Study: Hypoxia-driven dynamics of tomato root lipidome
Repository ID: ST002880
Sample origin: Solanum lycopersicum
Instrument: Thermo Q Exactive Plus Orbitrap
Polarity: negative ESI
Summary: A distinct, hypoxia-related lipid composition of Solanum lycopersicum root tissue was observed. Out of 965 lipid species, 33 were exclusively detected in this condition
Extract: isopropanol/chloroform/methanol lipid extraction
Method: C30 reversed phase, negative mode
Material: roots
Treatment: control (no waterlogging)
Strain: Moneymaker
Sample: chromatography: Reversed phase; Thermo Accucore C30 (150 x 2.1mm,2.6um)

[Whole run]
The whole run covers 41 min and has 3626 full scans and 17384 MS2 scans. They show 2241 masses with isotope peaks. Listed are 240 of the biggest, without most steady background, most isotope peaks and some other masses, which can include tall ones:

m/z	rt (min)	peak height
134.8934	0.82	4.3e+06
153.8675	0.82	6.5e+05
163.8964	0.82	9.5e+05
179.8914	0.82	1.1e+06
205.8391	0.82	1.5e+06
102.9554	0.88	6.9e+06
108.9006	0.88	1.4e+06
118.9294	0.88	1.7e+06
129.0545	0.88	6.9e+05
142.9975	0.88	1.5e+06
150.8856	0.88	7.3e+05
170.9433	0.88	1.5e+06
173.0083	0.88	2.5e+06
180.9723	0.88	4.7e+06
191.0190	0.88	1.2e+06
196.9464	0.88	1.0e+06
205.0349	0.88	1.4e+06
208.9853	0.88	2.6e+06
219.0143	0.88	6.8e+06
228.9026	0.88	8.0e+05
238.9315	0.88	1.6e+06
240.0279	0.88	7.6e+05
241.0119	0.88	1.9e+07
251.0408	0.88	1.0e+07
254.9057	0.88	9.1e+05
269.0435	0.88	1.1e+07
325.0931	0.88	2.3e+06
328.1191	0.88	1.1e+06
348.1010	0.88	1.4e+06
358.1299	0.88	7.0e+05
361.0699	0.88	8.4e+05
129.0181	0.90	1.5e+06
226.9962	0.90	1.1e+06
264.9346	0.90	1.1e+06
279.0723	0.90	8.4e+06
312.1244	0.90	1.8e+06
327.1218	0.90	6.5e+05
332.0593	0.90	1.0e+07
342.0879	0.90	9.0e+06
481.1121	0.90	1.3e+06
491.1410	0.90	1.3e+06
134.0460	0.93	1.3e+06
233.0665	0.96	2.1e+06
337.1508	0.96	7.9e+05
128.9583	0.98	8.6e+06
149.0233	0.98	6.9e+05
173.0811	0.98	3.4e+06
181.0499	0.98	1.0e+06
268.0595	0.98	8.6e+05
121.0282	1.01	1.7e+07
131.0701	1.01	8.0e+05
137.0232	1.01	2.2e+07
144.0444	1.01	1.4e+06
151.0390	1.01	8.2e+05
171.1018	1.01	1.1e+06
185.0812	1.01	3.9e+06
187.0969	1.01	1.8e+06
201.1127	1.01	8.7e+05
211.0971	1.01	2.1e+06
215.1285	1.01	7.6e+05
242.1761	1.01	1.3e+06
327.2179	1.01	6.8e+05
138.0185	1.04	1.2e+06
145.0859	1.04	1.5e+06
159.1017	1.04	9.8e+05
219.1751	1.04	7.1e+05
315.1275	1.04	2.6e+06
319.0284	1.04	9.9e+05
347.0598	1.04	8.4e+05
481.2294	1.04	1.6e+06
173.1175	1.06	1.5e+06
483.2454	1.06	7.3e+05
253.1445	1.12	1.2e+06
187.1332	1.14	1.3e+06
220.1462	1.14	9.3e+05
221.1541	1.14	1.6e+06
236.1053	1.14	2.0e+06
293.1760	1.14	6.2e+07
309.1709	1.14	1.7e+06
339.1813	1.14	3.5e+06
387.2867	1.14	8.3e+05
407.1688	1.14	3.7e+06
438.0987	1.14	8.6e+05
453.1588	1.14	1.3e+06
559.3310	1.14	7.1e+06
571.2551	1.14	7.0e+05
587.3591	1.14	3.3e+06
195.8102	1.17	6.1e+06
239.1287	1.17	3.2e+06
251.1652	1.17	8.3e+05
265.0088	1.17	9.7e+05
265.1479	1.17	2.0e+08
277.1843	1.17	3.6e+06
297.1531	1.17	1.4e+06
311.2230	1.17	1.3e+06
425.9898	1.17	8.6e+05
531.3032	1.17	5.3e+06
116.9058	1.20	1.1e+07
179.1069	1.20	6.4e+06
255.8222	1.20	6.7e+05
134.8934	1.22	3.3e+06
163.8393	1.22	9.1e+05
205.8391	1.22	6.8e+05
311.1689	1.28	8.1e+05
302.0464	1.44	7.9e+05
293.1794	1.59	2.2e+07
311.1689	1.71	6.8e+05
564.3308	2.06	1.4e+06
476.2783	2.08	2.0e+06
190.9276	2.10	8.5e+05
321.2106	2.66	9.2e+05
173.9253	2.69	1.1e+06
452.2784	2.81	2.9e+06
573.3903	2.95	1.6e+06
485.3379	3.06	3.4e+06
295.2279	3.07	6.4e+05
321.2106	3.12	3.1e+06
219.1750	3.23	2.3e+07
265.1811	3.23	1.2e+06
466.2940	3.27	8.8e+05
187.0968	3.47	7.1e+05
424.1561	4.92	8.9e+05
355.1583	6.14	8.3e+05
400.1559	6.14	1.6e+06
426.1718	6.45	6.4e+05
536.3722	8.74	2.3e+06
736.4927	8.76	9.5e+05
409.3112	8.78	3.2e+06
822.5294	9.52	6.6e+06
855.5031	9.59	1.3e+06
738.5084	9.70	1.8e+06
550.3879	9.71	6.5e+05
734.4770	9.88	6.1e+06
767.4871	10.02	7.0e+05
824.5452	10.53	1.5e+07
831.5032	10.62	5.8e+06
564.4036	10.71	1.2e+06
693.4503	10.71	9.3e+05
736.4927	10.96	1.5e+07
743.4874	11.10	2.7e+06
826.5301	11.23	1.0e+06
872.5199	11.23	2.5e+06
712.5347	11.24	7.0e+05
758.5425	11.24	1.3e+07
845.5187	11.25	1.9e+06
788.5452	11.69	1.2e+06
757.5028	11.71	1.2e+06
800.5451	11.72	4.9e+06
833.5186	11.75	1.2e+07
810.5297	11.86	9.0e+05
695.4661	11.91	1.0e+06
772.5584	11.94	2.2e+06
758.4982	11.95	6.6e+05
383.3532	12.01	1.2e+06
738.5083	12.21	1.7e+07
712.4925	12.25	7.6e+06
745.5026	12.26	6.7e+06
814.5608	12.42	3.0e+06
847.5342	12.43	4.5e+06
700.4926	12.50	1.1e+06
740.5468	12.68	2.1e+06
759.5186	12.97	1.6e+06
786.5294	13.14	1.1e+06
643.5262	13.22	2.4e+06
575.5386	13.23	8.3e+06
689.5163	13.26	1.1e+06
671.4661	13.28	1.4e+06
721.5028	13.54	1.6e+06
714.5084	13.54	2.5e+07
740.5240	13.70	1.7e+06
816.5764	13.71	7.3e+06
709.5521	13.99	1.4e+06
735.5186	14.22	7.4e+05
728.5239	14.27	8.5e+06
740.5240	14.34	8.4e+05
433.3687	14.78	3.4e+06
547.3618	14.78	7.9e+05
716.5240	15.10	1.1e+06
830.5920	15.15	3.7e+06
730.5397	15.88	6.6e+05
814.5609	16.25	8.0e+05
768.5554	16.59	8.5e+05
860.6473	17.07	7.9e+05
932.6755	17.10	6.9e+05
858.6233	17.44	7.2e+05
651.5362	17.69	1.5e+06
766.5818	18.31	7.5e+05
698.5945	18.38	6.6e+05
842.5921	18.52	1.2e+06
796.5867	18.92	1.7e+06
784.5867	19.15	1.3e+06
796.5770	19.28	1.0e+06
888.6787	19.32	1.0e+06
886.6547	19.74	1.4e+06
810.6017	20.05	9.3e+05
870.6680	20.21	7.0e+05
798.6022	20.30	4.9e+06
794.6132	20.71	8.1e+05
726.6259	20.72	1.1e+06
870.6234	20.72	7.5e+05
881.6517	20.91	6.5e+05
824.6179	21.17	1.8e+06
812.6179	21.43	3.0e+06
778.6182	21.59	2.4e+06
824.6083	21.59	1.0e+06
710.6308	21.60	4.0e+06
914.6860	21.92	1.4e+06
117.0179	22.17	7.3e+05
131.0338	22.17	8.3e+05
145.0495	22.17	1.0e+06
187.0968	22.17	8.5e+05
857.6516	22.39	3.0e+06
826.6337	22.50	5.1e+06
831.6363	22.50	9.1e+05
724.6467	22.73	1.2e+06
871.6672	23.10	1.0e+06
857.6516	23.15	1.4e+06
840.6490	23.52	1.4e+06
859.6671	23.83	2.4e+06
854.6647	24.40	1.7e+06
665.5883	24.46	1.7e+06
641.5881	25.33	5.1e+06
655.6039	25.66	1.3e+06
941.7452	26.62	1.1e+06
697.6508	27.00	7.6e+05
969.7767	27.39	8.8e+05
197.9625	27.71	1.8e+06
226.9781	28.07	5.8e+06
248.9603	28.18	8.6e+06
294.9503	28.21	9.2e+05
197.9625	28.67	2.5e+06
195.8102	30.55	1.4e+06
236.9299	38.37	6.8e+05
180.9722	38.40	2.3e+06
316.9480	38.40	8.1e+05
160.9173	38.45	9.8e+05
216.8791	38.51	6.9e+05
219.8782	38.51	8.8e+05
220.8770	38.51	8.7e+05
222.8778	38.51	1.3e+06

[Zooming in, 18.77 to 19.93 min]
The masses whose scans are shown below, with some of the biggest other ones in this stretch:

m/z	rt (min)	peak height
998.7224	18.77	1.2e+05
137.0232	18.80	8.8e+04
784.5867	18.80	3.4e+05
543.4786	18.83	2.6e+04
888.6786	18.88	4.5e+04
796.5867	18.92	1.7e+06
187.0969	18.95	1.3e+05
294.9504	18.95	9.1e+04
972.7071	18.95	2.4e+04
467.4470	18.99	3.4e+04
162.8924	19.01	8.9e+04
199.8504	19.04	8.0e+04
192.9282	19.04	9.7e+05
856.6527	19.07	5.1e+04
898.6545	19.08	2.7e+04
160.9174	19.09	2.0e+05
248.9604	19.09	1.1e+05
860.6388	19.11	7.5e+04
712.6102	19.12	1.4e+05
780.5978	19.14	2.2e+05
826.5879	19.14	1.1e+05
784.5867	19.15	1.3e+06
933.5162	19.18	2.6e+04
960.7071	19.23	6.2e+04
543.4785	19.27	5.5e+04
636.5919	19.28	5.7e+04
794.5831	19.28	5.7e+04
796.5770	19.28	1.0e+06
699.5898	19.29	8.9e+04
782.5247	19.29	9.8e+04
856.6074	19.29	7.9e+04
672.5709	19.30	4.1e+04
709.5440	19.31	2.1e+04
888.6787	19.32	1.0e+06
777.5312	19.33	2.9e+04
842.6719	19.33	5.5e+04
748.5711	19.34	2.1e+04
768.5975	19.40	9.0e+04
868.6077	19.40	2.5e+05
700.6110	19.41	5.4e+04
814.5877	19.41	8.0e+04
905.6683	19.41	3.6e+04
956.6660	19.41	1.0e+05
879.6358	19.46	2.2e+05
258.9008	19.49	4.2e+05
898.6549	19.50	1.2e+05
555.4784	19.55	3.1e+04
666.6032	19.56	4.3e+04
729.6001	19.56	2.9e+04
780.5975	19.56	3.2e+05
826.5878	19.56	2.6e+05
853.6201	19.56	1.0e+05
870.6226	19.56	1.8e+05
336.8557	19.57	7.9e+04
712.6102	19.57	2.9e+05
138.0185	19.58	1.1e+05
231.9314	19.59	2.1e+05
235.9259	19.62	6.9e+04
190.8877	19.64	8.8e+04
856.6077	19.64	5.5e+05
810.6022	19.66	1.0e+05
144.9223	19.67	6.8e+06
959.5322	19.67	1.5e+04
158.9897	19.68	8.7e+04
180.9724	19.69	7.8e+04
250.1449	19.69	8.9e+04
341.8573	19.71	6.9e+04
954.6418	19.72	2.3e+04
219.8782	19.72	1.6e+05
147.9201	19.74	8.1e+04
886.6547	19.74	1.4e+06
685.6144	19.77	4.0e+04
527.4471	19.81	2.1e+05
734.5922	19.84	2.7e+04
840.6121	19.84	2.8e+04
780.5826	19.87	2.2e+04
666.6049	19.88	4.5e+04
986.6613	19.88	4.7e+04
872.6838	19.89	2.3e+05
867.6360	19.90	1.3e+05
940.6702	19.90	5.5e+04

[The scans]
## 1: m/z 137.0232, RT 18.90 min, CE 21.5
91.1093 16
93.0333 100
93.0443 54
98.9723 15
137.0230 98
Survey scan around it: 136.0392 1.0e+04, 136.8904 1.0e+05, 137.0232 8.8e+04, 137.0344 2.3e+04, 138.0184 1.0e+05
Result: Likely inorganic or metal-containing ion. A better scan would help confirm this. The spectrum may be mixed.

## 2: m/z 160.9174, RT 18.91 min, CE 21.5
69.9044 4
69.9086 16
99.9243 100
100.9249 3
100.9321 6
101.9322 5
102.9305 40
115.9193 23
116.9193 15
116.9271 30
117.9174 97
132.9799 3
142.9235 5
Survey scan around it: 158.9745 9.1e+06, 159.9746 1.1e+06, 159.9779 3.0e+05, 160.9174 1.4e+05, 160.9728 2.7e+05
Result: Likely inorganic or metal-containing ion. The spectrum may be mixed.

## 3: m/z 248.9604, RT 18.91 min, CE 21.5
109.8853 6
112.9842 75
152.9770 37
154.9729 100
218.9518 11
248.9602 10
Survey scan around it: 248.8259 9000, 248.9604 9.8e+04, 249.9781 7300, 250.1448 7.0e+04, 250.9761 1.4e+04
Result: Likely inorganic or metal-containing ion.

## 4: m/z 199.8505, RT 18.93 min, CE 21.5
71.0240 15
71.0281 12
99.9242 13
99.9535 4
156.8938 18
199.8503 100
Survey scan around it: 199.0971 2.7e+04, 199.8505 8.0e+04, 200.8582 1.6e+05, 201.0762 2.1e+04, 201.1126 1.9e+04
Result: Likely inorganic or metal-containing ion. A better scan would help confirm this.

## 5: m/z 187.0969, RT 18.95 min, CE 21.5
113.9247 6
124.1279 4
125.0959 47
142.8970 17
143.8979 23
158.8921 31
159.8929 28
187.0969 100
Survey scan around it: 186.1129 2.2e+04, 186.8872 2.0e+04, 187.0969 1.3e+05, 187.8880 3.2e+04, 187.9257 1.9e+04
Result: Likely inorganic or metal-containing ion. A better scan would help confirm this.

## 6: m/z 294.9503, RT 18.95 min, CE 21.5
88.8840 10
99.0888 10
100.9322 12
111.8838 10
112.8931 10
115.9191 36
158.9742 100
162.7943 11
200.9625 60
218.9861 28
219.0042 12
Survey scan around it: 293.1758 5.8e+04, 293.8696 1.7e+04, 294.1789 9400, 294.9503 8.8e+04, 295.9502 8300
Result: Likely inorganic or metal-containing ion.

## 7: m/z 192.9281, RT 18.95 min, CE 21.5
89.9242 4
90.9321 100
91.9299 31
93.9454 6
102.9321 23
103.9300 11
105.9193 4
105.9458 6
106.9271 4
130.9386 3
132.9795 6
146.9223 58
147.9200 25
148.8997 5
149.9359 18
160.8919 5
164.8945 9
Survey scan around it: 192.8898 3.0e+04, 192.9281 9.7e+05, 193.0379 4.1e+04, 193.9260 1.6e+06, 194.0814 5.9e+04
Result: Likely inorganic or metal-containing ion.

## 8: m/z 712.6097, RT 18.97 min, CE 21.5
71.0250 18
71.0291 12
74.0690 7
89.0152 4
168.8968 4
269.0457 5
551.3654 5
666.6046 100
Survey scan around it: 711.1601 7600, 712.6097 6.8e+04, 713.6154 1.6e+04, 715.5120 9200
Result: Composition C42H82NO7-; not identified further. Class: Sphingolipids.
Fragment ions: 666.6046 = C41H80NO5-

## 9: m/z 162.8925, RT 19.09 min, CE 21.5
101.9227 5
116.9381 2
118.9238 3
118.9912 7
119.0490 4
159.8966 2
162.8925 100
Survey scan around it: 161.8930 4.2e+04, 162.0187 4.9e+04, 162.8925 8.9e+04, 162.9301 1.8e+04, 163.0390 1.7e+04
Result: Likely inorganic or metal-containing ion. A better scan would help confirm this.

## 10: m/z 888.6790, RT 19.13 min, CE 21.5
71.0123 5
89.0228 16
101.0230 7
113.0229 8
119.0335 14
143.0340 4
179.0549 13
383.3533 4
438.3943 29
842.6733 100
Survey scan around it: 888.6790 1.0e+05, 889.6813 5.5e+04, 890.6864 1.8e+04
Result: Composition C49H94NO12-; not identified further. Class: Sphingolipids.
Fragment ions: 842.6733 = C48H92NO10- | 438.3943 = C27H52NO3- | 383.3533 = C24H47O3- | 143.0340 = C6H7O4-

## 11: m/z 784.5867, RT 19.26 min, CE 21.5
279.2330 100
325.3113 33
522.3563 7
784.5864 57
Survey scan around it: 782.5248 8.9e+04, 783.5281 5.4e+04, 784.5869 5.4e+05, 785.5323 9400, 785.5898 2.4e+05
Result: [M-H]- of PE 18:2_21:0, C44H84NO8P (rule-based lipid annotation). Chain lengths come from the fragments; sn-positions and double-bond positions are open.
Fragment ions: 784.5864 = precursor | 522.3563 = C26H53NO7P- | 325.3113 = C21H41O2- | 279.2330 = C18H31O2-

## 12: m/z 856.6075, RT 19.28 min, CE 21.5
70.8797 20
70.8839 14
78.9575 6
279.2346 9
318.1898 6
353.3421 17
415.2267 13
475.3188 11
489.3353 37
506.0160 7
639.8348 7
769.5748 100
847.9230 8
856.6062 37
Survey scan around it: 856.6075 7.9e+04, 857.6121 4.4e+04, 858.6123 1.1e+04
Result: Ion C47H87NO10P-, likely [M-H]- of C47H88NO10P; structure open. Class: Glycerophospholipids.
Fragment ions: 856.6062 = precursor | 769.5748 = C44H82O8P- | 489.3353 = C26H50O6P- | 475.3188 = C25H48O6P- | 415.2267 = C28H31O3- | 353.3421 = C23H45O2-

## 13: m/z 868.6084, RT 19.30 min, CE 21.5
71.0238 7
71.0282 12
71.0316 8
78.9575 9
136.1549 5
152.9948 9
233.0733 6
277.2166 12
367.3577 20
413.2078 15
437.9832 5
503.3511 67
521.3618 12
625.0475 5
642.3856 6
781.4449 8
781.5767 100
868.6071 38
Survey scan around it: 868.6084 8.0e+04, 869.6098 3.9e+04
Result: [M-H]- of PS 18:3_24:0, C48H88NO10P (rule-based lipid annotation). Chain lengths come from the fragments; sn-positions and double-bond positions are open.
Fragment ions: 868.6071 = precursor | 781.5767 = C45H82O8P- | 521.3618 = C27H54O7P- | 503.3511 = C27H52O6P- | 367.3577 = C24H47O2- | 277.2166 = C18H29O2- | 152.9948 = C3H6O5P-

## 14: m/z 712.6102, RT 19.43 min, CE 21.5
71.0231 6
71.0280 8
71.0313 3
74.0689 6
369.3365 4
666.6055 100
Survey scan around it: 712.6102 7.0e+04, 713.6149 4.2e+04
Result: Composition C42H82NO7-; not identified further. Class: Sphingolipids.
Fragment ions: 666.6055 = C41H80NO5- | 369.3365 = C23H45O3-

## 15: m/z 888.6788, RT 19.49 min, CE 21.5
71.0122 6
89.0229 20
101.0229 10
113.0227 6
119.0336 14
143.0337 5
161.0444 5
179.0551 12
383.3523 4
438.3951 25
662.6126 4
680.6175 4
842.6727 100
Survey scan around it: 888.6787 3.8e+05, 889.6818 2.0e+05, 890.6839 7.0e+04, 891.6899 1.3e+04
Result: Composition C49H94NO12-; not identified further. Class: Sphingolipids.
Fragment ions: 842.6727 = C48H92NO10- | 438.3951 = C27H52NO3- | 383.3523 = C24H47O3- | 179.0551 = C6H11O6-

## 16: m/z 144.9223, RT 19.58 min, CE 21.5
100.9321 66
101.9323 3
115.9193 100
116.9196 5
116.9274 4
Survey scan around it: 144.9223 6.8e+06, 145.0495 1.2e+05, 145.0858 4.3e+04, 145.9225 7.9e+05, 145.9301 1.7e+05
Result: Likely inorganic or metal-containing ion.

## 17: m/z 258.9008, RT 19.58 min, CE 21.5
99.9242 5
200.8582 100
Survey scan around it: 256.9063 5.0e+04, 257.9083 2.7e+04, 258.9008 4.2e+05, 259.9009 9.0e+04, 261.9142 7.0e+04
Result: Likely inorganic or metal-containing ion. A better scan would help confirm this.

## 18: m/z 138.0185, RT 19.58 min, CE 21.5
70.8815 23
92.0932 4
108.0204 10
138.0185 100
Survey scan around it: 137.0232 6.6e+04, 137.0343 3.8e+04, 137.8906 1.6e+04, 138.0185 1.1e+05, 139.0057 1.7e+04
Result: Likely inorganic or metal-containing ion. A better scan would help confirm this.

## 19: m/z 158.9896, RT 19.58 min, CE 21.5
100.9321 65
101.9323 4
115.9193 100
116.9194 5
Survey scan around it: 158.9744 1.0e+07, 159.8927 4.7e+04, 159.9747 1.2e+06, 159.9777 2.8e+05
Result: Likely inorganic or metal-containing ion. The spectrum may be mixed.

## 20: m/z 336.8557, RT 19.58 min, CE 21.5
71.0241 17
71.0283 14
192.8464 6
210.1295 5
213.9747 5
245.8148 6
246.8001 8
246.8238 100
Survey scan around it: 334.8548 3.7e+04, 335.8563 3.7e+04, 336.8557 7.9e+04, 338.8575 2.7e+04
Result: Likely inorganic or metal-containing ion.

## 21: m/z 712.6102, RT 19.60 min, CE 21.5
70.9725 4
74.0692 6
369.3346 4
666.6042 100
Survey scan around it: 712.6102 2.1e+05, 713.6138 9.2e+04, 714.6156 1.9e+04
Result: Composition C42H82NO7-; not identified further. Class: Sphingolipids. A better scan would help confirm this.
Fragment ions: 666.6042 = C41H80NO5-

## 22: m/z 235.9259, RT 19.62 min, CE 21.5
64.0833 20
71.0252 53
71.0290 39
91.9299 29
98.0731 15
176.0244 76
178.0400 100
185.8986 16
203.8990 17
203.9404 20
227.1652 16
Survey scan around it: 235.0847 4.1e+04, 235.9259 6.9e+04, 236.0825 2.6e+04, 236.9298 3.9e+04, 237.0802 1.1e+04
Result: Likely inorganic or metal-containing ion. A better scan would help confirm this.

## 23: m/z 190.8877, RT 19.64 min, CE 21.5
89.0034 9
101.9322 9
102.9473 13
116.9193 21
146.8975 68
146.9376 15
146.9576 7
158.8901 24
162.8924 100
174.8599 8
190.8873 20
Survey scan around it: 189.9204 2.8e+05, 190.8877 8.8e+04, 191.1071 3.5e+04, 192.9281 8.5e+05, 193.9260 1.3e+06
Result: Likely inorganic or metal-containing ion. The spectrum may be mixed.

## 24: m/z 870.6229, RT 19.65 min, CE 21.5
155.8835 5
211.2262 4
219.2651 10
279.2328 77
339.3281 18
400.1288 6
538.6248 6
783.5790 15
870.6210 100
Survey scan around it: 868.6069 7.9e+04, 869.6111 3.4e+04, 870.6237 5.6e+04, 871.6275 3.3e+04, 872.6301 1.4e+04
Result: Likely the lipid PS 42:2 (C48H90NO10P, [M-H]-).
Fragment ions: 870.6210 = precursor | 279.2328 = C18H31O2-

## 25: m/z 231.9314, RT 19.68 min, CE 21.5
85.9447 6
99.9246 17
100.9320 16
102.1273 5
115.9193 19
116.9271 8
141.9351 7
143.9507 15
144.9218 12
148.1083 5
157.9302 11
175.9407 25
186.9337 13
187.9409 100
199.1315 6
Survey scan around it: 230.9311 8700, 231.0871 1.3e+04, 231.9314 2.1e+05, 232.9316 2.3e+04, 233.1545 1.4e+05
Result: Likely inorganic or metal-containing ion.

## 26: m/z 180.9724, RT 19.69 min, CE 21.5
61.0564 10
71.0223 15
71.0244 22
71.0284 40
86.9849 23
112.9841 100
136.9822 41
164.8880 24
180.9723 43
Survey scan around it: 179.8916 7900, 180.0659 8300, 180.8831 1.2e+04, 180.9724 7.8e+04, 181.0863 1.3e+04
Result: Likely inorganic or metal-containing ion.

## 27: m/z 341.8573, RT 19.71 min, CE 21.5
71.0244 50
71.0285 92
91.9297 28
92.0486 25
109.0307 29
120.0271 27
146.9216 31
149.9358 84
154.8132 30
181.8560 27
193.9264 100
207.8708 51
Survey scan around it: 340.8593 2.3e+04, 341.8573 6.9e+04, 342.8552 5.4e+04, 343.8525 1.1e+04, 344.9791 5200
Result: Likely inorganic or metal-containing ion. A better scan would help confirm this.

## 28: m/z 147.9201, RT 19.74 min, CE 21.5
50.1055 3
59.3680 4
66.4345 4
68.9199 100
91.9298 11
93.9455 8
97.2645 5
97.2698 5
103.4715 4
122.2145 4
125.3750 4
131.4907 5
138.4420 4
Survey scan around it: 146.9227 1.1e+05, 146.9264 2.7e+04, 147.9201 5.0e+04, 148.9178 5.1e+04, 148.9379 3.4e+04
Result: Likely inorganic or metal-containing ion.

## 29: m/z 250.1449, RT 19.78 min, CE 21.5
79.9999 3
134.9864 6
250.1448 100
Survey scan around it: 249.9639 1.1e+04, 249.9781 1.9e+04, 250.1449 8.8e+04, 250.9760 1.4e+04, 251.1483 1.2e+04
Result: Likely inorganic or metal-containing ion. A better scan would help confirm this.

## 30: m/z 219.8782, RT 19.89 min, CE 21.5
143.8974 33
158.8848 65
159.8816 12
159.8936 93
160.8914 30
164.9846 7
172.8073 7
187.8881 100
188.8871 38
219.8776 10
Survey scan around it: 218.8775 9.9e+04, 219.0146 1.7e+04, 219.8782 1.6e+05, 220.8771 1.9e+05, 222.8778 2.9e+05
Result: Likely inorganic or metal-containing ion.

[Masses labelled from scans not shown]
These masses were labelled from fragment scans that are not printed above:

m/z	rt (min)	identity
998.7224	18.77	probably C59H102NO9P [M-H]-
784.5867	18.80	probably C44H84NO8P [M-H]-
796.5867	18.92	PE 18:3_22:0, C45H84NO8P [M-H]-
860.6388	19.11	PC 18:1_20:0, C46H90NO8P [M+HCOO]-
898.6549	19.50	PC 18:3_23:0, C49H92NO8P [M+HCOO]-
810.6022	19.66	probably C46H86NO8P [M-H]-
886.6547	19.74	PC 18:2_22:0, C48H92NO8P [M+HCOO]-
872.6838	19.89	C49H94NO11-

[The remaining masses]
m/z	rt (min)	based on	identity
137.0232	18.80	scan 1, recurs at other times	probably an inorganic or metal-containing ion (perhaps background, or a peak's tail)
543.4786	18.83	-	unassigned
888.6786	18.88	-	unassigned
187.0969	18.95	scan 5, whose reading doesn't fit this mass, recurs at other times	unassigned (perhaps background, or a peak's tail)
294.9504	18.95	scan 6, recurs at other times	probably an inorganic or metal-containing ion (perhaps background, or a peak's tail)
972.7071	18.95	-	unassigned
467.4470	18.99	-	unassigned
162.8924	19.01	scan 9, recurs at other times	probably an inorganic or metal-containing ion (perhaps background, or a peak's tail)
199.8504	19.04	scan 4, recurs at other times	probably an inorganic or metal-containing ion (perhaps background, or a peak's tail)
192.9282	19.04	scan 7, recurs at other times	probably an inorganic or metal-containing ion (perhaps background, or a peak's tail)
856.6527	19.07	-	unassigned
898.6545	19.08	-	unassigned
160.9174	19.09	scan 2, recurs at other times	probably an inorganic or metal-containing ion (perhaps background, or a peak's tail)
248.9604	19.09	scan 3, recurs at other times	probably an inorganic or metal-containing ion (perhaps background, or a peak's tail)
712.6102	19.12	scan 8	C42H82NO7-
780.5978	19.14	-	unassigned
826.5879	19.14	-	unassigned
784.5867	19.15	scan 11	PE 18:2_21:0, C44H84NO8P [M-H]-
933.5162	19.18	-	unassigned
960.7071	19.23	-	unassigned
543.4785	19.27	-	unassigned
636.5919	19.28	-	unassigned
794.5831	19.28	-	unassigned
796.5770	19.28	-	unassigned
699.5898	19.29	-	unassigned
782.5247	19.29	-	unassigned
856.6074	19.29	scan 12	probably C47H88NO10P [M-H]-
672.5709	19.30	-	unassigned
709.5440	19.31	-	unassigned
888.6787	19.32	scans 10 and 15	C49H94NO12-
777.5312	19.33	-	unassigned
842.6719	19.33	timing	probably an in-source fragment of the molecule that gives 888.6787 (C49H94NO12-)
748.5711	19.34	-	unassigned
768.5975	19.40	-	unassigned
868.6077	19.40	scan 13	PS 18:3_24:0, C48H88NO10P [M-H]-
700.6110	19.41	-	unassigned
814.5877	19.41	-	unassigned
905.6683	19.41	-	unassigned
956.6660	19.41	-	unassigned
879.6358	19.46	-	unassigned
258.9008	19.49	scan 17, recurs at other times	probably an inorganic or metal-containing ion (perhaps background, or a peak's tail)
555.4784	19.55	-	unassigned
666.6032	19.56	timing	probably [M-H]- of the molecule that gives 712.6102 (C41H81NO5)
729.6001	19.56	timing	probably [M+NO3]- of the molecule that gives 712.6102 (C41H81NO5)
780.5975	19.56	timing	probably [M+HCOO+HCOONa]- of the molecule that gives 712.6102 (C41H81NO5)
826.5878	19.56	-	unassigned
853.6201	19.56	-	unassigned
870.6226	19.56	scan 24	likely PS 42:2, C48H90NO10P [M-H]-
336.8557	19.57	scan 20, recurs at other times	probably an inorganic or metal-containing ion (perhaps background, or a peak's tail)
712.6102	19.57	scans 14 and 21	C42H82NO7-, which with 666.6032, 729.6001 and 780.5975 fits [M+HCOO]- of C41H81NO5
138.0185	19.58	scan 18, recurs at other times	probably an inorganic or metal-containing ion (perhaps background, or a peak's tail)
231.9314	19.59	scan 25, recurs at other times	probably an inorganic or metal-containing ion (perhaps background, or a peak's tail)
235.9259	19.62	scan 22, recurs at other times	probably an inorganic or metal-containing ion (perhaps background, or a peak's tail)
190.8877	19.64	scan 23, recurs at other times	probably an inorganic or metal-containing ion (perhaps background, or a peak's tail)
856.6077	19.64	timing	probably [M+HCOO]- of the molecule that gives 810.6022 (C46H86NO8P)
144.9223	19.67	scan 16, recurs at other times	probably an inorganic or metal-containing ion (perhaps background, or a peak's tail)
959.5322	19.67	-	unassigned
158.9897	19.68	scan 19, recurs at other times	probably an inorganic or metal-containing ion (perhaps background, or a peak's tail)
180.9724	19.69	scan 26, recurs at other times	probably an inorganic or metal-containing ion (perhaps background, or a peak's tail)
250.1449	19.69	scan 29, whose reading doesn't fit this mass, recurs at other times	unassigned (perhaps background, or a peak's tail)
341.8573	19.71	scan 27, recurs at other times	probably an inorganic or metal-containing ion (perhaps background, or a peak's tail)
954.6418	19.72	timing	probably [M+HCOO+HCOONa]- of the molecule that gives 886.6547 (PC 18:2_22:0)
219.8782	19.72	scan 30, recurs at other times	probably an inorganic or metal-containing ion (perhaps background, or a peak's tail)
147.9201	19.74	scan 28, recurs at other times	probably an inorganic or metal-containing ion (perhaps background, or a peak's tail)
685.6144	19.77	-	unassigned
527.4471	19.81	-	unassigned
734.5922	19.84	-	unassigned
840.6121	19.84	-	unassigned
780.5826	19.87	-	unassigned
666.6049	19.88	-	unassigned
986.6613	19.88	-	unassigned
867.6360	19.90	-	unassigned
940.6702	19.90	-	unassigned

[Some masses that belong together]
- At 19.57 min, 4 masses probably come from one molecule, C41H81NO5: 712.6102 [M+HCOO]-, 666.6032 [M-H]-, 729.6001 [M+NO3]- and 780.5975 [M+HCOO+HCOONa]-.
- At 19.66 min, 2 masses probably come from one molecule, C46H86NO8P: 810.6022 [M-H]- and 856.6077 [M+HCOO]-.
- At 19.74 min, 2 masses probably come from one molecule, PC 18:2_22:0 (C48H92NO8P): 886.6547 [M+HCOO]- and 954.6418 [M+HCOO+HCOONa]-.